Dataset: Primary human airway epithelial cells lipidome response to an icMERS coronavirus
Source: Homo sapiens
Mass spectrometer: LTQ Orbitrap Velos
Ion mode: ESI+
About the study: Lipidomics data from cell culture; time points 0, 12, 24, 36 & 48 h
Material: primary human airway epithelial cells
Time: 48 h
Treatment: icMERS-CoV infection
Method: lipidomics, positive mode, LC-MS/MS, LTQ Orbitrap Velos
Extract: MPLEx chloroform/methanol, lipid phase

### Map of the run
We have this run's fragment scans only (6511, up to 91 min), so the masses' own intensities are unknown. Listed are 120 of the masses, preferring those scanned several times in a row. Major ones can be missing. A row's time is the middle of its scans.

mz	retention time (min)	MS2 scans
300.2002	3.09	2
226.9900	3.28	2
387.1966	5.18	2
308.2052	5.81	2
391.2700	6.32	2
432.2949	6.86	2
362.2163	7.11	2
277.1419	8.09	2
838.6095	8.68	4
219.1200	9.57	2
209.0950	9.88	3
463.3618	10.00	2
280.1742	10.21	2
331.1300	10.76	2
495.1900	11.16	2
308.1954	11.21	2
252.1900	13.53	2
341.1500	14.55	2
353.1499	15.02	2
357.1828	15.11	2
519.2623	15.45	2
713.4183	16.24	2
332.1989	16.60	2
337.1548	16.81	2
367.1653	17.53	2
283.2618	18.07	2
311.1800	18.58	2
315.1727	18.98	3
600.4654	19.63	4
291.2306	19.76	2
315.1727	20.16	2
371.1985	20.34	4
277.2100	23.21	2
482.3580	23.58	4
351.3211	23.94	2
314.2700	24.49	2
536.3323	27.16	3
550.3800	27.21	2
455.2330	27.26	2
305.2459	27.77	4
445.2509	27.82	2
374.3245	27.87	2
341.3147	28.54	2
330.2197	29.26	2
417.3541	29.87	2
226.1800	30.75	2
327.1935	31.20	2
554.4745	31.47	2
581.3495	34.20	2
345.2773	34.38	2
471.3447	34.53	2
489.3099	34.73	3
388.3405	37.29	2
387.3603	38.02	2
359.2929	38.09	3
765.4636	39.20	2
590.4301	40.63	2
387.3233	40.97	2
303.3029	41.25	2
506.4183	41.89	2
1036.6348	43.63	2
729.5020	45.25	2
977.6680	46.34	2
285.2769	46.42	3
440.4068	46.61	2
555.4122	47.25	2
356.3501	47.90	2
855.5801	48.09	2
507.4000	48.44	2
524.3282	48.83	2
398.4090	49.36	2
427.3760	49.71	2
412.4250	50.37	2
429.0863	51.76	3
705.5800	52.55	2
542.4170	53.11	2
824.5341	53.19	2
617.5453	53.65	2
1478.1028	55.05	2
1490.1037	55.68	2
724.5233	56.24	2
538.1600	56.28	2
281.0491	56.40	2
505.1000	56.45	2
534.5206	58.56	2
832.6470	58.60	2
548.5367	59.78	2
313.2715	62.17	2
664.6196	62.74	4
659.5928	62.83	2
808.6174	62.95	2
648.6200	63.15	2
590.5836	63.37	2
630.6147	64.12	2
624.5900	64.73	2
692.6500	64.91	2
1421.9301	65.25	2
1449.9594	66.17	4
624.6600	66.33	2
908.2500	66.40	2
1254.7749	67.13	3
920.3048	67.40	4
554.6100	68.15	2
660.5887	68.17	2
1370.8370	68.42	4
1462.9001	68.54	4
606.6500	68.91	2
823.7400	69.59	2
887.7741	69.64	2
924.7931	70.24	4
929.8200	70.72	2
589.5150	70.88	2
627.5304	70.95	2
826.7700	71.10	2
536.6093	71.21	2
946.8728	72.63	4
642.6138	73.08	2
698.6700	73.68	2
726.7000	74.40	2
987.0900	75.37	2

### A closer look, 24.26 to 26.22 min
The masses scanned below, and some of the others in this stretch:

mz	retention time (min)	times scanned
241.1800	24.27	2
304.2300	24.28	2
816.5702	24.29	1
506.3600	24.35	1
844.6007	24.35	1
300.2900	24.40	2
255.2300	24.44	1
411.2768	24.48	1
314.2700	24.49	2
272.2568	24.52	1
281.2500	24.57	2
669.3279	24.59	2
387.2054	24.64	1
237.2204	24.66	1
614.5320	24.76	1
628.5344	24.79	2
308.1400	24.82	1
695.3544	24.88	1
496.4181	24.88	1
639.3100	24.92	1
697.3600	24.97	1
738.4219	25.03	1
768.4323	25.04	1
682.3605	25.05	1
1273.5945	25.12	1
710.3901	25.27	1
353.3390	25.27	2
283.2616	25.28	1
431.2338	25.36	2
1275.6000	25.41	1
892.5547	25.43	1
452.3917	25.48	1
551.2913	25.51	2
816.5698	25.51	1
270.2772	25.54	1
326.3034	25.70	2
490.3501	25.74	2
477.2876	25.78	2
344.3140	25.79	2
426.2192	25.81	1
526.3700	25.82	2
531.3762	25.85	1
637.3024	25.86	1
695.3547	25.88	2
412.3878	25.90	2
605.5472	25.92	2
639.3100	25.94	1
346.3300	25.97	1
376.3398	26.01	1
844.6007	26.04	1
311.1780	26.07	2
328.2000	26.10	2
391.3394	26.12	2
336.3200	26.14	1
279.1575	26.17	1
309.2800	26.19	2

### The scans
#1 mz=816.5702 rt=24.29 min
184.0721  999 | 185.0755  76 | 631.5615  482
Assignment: [M+H]+ of PS 38:2, C44H82NO10P (rule-based lipid annotation).
Assigned peaks: 631.5615 C41H75O4+

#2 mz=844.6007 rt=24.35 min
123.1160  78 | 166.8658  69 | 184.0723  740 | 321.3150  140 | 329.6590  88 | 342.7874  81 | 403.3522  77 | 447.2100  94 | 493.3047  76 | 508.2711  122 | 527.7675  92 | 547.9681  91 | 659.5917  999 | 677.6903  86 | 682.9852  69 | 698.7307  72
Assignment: PS 40:2, C46H86NO10P, [M+H]+; phosphatidylserine by its class-specific fragments.
Assigned peaks: 123.1160 C9H15+; 321.3150 C22H41O+; 659.5917 C43H79O4+

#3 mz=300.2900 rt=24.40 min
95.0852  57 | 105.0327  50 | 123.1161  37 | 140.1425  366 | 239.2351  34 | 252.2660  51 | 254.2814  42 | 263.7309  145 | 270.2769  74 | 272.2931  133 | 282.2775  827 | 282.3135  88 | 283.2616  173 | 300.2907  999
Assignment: Low-mass fragments fit 140.1425 C9H18N+, 95.0852 C7H11+.

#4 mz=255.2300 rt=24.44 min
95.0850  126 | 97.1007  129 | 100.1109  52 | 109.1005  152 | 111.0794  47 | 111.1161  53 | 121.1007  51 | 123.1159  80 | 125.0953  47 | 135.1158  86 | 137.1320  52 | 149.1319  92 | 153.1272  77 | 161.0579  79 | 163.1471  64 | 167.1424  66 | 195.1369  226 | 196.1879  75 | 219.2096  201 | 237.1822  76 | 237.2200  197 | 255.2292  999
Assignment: Tentative composition C16H31O2+. (p = 0.73).
Assigned peaks: 95.0850 C7H11+; 97.1007 C7H13+; 109.1005 C8H13+; 111.0794 C7H11O+; 111.1161 C8H15+; 121.1007 C9H13+; 123.1159 C9H15+; 125.0953 C8H13O+; 135.1158 C10H15+; 137.1320 C10H17+; 153.1272 C10H17O+; 167.1424 C11H19O+ (C5H12O lost); 219.2096 C16H27+ (2 H2O lost); 237.2200 C16H29O+ (H2O lost); 255.2292 C16H31O2+ precursor

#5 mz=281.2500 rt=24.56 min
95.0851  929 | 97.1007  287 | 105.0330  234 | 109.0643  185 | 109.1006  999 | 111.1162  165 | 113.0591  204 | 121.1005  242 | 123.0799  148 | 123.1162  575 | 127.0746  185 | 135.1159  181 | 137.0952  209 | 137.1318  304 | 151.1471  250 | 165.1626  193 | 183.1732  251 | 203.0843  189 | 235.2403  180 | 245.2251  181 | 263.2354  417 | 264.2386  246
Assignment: No confident match or formula.

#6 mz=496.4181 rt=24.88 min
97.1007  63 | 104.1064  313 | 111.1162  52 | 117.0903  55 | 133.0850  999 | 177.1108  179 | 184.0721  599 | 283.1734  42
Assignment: Low-mass fragments fit 111.1162 C8H15+, 104.1064 C5H14NO+, 97.1007 C7H13+. Often a marker: 104.1064 (choline); isomers are possible.

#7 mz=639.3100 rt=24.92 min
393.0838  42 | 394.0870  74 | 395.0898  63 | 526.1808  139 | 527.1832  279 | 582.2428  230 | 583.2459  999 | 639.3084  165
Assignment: Tentative formulas, best first: C34H48NaO10+ 0.23. Precursor loses C4H8 to 583.2459.

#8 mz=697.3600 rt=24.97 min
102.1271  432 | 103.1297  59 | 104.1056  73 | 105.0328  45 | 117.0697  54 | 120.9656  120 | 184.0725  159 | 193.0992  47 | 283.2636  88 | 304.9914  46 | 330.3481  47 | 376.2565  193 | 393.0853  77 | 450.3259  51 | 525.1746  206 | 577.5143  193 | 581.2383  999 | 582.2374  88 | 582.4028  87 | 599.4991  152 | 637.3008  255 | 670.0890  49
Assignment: Low-mass fragments fit 117.0697 C9H9+, 104.1056 C5H14NO+, 102.1271 C6H16N+.

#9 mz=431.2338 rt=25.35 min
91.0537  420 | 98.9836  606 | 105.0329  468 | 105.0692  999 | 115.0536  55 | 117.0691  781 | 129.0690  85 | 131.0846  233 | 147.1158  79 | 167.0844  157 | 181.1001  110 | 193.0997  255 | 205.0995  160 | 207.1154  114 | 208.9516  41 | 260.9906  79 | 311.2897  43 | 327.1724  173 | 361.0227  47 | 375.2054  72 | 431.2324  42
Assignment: Low-mass fragments fit 147.1158 C11H15+, 131.0846 C10H11+, 129.0690 C10H9+, 117.0691 C9H9+, 115.0536 C9H7+, 105.0692 C8H9+, 91.0537 C7H7+. Often a marker: 91.0537 (benzyl or tropylium); isomers are possible.

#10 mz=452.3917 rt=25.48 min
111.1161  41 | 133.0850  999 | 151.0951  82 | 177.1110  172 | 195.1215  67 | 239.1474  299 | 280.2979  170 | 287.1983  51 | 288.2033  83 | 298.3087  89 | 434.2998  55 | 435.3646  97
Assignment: [M+NH4]+ of C24H50O6; a weak lead is CCCCCCCCCCCCCCOCCOCCOCCOCCOCCO or something close to it. (p = 0.69). Likely class: Organooxygen compounds.
Assigned peaks: 111.1161 C8H15+; 151.0951 C6H15O4+; 195.1215 C8H19O5+; 239.1474 C10H23O6+; 435.3646 C24H51O6+ (NH3 lost)

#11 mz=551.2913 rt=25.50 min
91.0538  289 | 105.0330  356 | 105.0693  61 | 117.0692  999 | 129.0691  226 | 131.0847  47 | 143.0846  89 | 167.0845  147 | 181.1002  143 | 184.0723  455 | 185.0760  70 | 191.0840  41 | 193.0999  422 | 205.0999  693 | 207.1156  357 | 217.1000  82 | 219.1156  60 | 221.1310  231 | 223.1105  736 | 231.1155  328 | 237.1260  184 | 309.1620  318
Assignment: Tentative formulas, best first: C40H39O2+ 0.47. Low-mass fragments fit 143.0846 C11H11+, 129.0691 C10H9+, 117.0692 C9H9+, 105.0693 C8H9+, 91.0538 C7H7+. Often a marker: 91.0538 (benzyl or tropylium); isomers are possible.

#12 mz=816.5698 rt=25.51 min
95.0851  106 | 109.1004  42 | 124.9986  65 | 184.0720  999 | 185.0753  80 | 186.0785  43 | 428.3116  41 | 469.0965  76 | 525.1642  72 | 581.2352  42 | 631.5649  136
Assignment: Likely the lipid PS 38:2 (C44H82NO10P, [M+H]+). (p = 0.89).
Assigned peaks: 95.0851 C7H11+; 109.1004 C8H13+; 124.9986 C2H6O4P+; 184.0720 C5H15NO4P+; 631.5649 C41H75O4+

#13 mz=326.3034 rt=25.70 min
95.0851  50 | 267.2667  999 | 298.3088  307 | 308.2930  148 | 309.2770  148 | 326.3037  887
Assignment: C20H40NO2+; most likely C20H39NO2 as [M+H]+. No structure assigned. (p = 0.72).
Assigned peaks: 95.0851 C7H11+; 267.2667 C18H35O+ (C2H5NO lost); 298.3088 C19H40NO+ (CO lost); 308.2930 C20H38NO+ (H2O lost); 309.2770 C20H37O2+ (NH3 lost); 326.3037 C20H40NO2+ precursor
Candidates for C20H39NO2 [M+H]+, with the chance of each: N-(2-oxoethyl)octadecanamide, CCCCCCCCCCCCCCCCCC(=O)NCC=O (0.21); other (0.79)

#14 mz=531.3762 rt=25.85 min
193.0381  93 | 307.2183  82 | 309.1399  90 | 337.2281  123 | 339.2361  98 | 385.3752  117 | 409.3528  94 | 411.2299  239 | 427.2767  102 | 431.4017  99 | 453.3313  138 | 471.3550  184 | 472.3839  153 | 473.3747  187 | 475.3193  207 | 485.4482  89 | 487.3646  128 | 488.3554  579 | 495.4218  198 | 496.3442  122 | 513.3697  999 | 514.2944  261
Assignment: Tentative composition C31H51N2O5+.

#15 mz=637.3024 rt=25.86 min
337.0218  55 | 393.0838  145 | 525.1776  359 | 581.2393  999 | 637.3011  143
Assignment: Tentative formulas, best first: C29H49O15+ 0.76. The first would be C29H48O15 as [M+H]+. Assuming C29H49O15+: fragments: 581.2393 C25H41O15+, 525.1776 C21H33O15+, 393.0838 C11H21O15+. Precursor loses C4H8 to 581.2393.

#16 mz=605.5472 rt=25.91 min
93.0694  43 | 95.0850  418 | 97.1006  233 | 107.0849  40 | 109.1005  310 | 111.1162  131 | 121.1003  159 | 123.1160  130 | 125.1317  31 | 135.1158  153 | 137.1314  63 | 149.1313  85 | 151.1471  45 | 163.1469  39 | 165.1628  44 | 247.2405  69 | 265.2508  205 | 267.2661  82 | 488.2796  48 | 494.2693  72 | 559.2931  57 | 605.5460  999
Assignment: C39H73O4+; most likely C39H74O5 as [M+H-H2O]+. No structure assigned. (p = 0.94). Likely class: Glycerolipids.
Assigned peaks: 93.0694 C7H9+; 95.0850 C7H11+; 97.1006 C7H13+; 107.0849 C8H11+; 109.1005 C8H13+; 111.1162 C8H15+; 121.1003 C9H13+; 123.1160 C9H15+; 125.1317 C9H17+; 135.1158 C10H15+; 137.1314 C10H17+; 149.1313 C11H17+; 151.1471 C11H19+; 163.1469 C12H19+; 165.1628 C12H21+; 247.2405 C18H31+; 265.2508 C18H33O+; 267.2661 C18H35O+; 605.5460 C39H73O4+ precursor

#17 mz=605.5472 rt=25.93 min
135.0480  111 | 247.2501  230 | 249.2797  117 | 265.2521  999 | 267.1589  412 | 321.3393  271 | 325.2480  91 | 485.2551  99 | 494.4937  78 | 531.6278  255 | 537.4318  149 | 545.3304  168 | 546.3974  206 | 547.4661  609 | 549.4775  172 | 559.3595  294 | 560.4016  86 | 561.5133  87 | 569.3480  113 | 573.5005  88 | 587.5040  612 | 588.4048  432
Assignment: Tentative composition C39H73O4+.

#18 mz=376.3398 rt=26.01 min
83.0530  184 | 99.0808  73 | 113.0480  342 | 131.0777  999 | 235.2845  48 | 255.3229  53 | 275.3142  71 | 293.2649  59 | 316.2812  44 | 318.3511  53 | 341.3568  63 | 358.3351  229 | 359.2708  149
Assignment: Tentative composition C21H46NO4+.

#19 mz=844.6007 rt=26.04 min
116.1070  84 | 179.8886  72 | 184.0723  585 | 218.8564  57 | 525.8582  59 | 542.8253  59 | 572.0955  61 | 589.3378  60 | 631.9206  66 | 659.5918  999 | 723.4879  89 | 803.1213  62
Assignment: [M+H]+ of PS 40:2, C46H86NO10P (rule-based lipid annotation).
Assigned peaks: 116.1070 C6H14NO+; 659.5918 C43H79O4+

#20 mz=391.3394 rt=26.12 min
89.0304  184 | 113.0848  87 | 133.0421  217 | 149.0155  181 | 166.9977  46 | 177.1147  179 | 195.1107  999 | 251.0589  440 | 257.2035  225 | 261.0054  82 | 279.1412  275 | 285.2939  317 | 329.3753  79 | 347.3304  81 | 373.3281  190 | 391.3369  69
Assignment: The ion is C22H47O5+. This scan alone may not settle the call. Much of the strong signal is not assigned to this ion.

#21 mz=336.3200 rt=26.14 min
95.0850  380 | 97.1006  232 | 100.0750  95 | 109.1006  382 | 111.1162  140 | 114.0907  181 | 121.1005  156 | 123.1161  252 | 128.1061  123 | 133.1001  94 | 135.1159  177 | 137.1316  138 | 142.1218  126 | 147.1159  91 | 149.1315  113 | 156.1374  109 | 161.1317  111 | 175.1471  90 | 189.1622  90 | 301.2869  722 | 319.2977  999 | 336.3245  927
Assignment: Low-mass fragments fit 135.1159 C10H15+, 133.1001 C10H13+, 123.1161 C9H15+, 121.1005 C9H13+, 111.1162 C8H15+, 109.1006 C8H13+, 97.1006 C7H13+, 95.0850 C7H11+.

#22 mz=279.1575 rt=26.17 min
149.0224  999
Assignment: C16H23O4+; most likely C16H22O4 as [M+H]+. No structure assigned. (p = 0.99). Likely class: Benzene and substituted derivatives.
Assigned peaks: 149.0224 C8H5O3+

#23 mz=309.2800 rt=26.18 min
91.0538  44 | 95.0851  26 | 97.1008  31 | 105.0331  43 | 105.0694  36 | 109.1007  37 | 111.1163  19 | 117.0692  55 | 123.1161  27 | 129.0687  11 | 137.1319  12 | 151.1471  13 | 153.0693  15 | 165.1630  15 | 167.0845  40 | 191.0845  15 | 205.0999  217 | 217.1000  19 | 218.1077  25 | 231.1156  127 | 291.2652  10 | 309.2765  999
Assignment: Tentative composition C20H37O2+.

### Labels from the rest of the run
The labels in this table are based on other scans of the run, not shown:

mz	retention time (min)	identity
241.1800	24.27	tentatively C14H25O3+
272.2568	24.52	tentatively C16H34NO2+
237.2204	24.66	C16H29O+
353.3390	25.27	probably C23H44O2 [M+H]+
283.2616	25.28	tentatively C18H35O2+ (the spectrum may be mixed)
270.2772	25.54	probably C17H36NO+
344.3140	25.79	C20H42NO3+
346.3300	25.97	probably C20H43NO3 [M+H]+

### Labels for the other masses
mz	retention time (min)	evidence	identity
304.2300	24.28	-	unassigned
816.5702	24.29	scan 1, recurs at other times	PS 38:2, C44H82NO10P [M+H]+ (perhaps background, or a peak's tail)
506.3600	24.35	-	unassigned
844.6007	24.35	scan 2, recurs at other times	PS 40:2, C46H86NO10P [M+H]+ (perhaps background, or a peak's tail)
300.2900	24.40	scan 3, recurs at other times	unassigned (perhaps background, or a peak's tail)
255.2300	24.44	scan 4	tentatively C16H31O2+
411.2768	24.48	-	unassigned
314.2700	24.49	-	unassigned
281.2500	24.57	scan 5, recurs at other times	unassigned (perhaps background, or a peak's tail)
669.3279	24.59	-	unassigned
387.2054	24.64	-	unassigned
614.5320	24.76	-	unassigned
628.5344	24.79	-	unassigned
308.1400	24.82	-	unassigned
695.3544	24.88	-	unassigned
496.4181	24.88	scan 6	unassigned
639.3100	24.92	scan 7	unassigned
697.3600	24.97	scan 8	unassigned
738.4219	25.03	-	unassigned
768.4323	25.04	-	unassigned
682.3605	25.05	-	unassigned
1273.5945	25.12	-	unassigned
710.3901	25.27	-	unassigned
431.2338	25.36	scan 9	unassigned
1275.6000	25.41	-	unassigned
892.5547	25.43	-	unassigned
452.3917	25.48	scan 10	tentatively CCCCCCCCCCCCCCOCCOCCOCCOCCOCCO or an isomer, C24H50O6 [M+NH4]+, usually a lab contaminant
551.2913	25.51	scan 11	unassigned
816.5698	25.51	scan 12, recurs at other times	likely PS 38:2, C44H82NO10P [M+H]+ (perhaps background, or a peak's tail)
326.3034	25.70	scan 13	probably C20H39NO2 [M+H]+
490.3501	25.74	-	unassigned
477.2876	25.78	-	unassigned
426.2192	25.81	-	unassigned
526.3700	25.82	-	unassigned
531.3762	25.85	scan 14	tentatively C31H51N2O5+
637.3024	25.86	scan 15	unassigned
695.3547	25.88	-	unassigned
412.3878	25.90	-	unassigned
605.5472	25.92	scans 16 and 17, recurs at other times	probably C39H74O5 [M+H-H2O]+ (perhaps background, or a peak's tail)
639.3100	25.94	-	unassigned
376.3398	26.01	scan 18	tentatively C21H46NO4+
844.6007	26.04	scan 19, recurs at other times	PS 40:2, C46H86NO10P [M+H]+ (perhaps background, or a peak's tail)
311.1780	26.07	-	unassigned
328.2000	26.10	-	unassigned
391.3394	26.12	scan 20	probably C22H47O5+ (the spectrum may be mixed)
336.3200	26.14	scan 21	unassigned
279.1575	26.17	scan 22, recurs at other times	probably C16H22O4 [M+H]+ (perhaps background, or a peak's tail)
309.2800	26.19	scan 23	tentatively C20H37O2+